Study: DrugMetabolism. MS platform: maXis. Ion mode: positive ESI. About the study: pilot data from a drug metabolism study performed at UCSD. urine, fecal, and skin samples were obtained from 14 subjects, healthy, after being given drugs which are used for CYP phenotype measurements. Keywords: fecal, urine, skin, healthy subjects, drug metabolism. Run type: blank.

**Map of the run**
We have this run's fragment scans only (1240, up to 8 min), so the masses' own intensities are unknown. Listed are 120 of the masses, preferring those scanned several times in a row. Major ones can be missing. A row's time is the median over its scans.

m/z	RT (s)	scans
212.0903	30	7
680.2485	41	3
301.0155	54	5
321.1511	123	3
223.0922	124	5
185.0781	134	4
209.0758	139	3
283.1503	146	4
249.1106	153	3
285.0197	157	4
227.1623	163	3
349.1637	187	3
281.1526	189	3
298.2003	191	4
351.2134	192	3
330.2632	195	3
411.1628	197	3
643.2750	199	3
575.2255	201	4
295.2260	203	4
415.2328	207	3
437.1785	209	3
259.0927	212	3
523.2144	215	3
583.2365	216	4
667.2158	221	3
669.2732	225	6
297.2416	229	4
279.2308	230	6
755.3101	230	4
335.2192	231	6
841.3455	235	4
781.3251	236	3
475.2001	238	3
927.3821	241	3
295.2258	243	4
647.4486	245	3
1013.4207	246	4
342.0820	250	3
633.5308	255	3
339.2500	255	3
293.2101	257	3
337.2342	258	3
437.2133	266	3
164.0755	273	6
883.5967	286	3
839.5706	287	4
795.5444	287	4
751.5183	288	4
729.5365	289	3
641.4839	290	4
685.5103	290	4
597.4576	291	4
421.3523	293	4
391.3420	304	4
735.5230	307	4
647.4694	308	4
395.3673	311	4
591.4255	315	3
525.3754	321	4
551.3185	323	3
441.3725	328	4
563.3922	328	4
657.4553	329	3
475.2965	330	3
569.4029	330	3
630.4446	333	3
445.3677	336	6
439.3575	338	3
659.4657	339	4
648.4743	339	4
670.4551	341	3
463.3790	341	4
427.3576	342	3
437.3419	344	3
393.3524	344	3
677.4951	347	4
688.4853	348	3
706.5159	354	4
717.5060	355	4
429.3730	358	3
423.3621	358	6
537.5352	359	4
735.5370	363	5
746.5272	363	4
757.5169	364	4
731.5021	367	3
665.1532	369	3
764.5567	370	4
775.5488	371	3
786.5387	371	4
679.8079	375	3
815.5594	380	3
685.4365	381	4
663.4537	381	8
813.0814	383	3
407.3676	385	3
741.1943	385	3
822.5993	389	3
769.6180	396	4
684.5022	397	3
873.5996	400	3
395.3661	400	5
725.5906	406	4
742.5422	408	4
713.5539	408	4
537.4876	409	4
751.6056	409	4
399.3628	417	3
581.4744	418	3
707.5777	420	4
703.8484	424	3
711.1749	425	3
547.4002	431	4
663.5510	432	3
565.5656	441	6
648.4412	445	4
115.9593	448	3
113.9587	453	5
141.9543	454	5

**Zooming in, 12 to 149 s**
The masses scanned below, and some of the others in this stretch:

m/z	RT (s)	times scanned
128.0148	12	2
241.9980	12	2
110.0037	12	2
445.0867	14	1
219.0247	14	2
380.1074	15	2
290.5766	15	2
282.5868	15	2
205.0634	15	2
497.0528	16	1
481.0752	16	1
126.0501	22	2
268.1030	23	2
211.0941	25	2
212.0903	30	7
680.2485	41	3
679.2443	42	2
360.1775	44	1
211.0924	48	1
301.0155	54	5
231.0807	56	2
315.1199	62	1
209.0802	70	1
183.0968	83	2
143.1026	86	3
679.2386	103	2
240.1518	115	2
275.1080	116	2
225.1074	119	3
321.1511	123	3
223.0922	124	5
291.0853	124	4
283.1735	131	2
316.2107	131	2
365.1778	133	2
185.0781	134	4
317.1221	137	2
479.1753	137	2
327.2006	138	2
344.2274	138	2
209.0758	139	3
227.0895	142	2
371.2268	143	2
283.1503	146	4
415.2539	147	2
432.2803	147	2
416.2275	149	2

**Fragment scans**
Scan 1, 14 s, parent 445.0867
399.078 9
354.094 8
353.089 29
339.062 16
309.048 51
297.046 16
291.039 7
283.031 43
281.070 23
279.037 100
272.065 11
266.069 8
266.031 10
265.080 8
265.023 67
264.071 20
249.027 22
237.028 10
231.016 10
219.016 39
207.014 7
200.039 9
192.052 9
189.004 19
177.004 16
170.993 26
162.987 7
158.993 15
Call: Likely metal adduct ion.

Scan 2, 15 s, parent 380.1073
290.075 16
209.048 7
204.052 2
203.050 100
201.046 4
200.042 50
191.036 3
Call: Tentative formulas, best first: C16H18N3O8+, score 0.24. Mass differences fit C6H12O6 to 200.042.

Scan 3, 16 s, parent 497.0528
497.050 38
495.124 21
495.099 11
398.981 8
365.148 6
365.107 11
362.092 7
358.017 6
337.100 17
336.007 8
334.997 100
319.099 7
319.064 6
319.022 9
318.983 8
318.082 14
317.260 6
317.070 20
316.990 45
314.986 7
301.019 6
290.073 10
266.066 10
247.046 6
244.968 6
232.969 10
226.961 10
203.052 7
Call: Mass differences fit C6H10O5 to 334.997, C6H12O6 to 316.990.

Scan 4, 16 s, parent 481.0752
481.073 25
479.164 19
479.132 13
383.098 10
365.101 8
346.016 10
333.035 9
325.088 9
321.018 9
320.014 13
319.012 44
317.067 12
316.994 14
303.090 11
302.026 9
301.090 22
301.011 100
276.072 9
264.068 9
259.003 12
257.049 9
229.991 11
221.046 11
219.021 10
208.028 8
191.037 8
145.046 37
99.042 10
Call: Mass differences fit H3PO4 to 383.098, C6H12O6 to 301.011.

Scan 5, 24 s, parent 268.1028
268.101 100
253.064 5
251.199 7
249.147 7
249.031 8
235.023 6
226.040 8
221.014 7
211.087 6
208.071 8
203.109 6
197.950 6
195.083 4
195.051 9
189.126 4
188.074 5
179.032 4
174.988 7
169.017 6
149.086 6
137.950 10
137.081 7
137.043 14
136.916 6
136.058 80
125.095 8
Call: C10H14N5O4+; most likely C10H13N5O4 as [M+H]+. No structure assigned. A better scan would help confirm this.
Peaks:
  268.101 precursor
  208.071 C9H10N3O3+
  195.051 C7H7N4O3+
  137.043 C5H5N4O+
Ranked candidates for C10H13N5O4 [M+H]+:
  0.13 Adenosine, Nc1ncnc2c1ncn2C1OC(CO)C(O)C1O
  0.87 not listed

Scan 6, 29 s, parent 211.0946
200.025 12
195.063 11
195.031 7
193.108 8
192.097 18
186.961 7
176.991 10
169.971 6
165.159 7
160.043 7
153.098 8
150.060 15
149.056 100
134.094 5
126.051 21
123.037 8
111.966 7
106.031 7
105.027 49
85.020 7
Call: The ion is C11H15O4+. A better scan would help confirm this. Much of the strong signal is not assigned to this ion.

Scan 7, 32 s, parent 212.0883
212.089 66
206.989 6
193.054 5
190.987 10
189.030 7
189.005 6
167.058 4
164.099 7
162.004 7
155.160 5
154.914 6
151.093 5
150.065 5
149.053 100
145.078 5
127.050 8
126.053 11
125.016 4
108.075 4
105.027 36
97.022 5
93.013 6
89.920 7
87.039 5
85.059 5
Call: The ion is C8H15NNaO4+. Another ion of the same compound would help confirm this. Much of the strong signal is not assigned to this ion.

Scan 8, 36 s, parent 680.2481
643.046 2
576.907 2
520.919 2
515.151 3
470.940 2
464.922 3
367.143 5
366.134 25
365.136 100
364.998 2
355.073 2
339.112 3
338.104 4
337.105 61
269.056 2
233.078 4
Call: Tentative formulas, best first: C39H38NO10+, score 0.18.

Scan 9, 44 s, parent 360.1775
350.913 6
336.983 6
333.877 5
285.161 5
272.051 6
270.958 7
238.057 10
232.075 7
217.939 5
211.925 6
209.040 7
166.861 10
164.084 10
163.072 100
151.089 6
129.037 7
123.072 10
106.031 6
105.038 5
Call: Ion formula probably C20H26NO5+. Another ion of the same compound would help confirm this. Much of the strong signal is not assigned to this ion.

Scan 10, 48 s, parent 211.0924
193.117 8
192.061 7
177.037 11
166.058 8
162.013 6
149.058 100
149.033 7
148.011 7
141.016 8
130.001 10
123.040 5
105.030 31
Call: Ion formula probably C9H16NaO4+. A better scan would help confirm this.

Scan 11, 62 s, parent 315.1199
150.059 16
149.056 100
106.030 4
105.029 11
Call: The ion is C18H19O5+. A better scan would help confirm this. Much of the strong signal is not assigned to this ion.

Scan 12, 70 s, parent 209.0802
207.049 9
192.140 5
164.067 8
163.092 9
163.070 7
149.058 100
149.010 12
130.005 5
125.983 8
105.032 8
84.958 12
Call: Ion formula probably C11H13O4+.
Peaks:
  149.058 C9H9O2+
  105.032 C7H5O+
Ranked candidates for C11H12O4 [M+H]+:
  0.12 3-(2,3-dihydro-1,4-benzodioxin-6-yl)propanoic acid, O=C(O)CCc1ccc2c(c1)OCCO2
  0.88 not listed

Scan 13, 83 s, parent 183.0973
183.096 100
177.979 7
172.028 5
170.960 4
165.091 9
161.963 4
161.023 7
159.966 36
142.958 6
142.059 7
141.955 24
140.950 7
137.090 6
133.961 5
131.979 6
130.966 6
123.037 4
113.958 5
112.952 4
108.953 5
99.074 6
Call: Likely inorganic or metal-containing ion. A better scan would help confirm this.

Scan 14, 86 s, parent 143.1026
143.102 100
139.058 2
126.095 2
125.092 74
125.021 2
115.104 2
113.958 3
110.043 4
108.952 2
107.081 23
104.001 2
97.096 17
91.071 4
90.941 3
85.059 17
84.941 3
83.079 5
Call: Ion formula probably C6H16NaO2+. Another ion of the same compound would help confirm this.
Peaks:
  143.102 precursor
  125.092 C6H14NaO+

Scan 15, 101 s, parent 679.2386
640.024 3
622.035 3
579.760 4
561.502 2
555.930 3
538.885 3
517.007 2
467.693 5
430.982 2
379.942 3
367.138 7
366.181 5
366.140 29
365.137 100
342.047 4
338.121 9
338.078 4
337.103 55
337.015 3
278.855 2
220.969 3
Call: Tentative formulas, best first: C36H39O13+, score 0.29.

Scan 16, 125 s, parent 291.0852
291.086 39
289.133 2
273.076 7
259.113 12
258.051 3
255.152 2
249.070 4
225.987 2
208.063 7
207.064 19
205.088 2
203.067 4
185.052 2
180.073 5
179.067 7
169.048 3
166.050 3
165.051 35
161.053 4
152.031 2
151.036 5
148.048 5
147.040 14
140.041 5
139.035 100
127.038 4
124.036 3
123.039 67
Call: The ion is C15H15O6+. A better scan would help confirm this. Much of the strong signal is not assigned to this ion.

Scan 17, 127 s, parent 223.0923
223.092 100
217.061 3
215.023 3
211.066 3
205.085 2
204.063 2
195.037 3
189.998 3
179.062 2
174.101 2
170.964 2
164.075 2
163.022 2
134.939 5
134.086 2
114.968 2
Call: Ion formula probably C10H16NaO4+. A better scan would help confirm this.

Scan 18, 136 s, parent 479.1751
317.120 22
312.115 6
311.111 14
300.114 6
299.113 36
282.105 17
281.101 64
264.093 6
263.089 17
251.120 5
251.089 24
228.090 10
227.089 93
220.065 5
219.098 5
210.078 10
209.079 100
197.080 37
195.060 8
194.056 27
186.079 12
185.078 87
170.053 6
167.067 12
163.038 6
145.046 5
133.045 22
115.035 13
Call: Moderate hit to Kelampayoside A, COc1cc(OC2OC(COC3OCC(O)(CO)C3O)C(O)C(O)C2O)cc(OC)c1OC; C20H30O13 as [M+H]+. The formula is firmer than the structure. Belongs to Organic oxygen compounds > Organooxygen compounds.
Peaks:
  311.111 C15H19O7+
  299.113 C14H19O7+
  281.101 C14H17O6+
  263.089 C14H15O5+
  251.089 C13H15O5+
  227.089 C11H15O5+
  219.098 C13H15O3+
  209.079 C11H13O4+
  197.080 C10H13O4+
  185.078 C9H13O4+
  163.038 C9H7O3+

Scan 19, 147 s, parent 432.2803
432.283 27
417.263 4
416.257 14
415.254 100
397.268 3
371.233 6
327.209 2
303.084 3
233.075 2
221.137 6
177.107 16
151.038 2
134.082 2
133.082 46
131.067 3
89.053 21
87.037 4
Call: The ion is C18H42NO10+. Another ion of the same compound would help confirm this.
Peaks:
  432.283 precursor
  415.254 C18H39O10+
  221.137 C10H21O5+

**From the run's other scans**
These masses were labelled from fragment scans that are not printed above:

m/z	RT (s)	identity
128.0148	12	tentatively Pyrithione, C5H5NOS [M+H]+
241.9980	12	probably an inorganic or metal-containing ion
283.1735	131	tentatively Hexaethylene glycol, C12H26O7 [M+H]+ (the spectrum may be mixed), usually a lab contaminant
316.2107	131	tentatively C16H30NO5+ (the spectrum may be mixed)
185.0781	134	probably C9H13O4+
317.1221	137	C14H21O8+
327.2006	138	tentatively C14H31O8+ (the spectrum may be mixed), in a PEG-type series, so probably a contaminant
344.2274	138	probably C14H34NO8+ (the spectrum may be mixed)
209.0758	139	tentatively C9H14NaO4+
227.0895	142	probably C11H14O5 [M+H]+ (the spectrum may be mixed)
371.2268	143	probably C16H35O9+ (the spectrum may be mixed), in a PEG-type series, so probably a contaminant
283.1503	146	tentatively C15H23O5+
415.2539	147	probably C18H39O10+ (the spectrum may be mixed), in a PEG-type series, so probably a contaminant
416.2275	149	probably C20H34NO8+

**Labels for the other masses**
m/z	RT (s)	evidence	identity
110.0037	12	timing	probably [M+H-H2O]+ of the molecule that gives 128.0148 (tentatively Pyrithione)
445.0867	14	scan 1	probably a metal adduct ion
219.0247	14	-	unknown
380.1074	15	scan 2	unknown
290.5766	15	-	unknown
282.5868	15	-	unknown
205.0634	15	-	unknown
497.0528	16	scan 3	unknown
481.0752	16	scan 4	unknown
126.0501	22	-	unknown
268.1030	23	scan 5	probably C10H13N5O4 [M+H]+
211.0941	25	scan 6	probably C11H15O4+ (the spectrum may be mixed)
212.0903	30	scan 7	probably C8H15NNaO4+ (the spectrum may be mixed)
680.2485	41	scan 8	unknown
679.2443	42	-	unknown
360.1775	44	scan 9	tentatively C20H26NO5+ (the spectrum may be mixed)
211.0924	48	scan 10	tentatively C9H16NaO4+
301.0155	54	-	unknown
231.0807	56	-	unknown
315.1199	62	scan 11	probably C18H19O5+ (the spectrum may be mixed)
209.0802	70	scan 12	tentatively C11H13O4+
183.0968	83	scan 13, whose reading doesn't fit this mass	unknown
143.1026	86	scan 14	tentatively C6H16NaO2+
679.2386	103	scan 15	unknown
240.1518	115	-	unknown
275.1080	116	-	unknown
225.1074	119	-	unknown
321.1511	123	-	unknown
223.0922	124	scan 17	tentatively C10H16NaO4+
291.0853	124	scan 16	probably C15H15O6+ (the spectrum may be mixed)
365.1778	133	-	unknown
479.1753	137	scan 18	tentatively Kelampayoside A or an isomer, C20H30O13 [M+H]+
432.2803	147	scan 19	probably C18H42NO10+

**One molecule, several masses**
- At 12 s, 2 masses probably come from one molecule, tentatively Pyrithione (C5H5NOS): 128.0148 [M+H]+ and 110.0037 [M+H-H2O]+.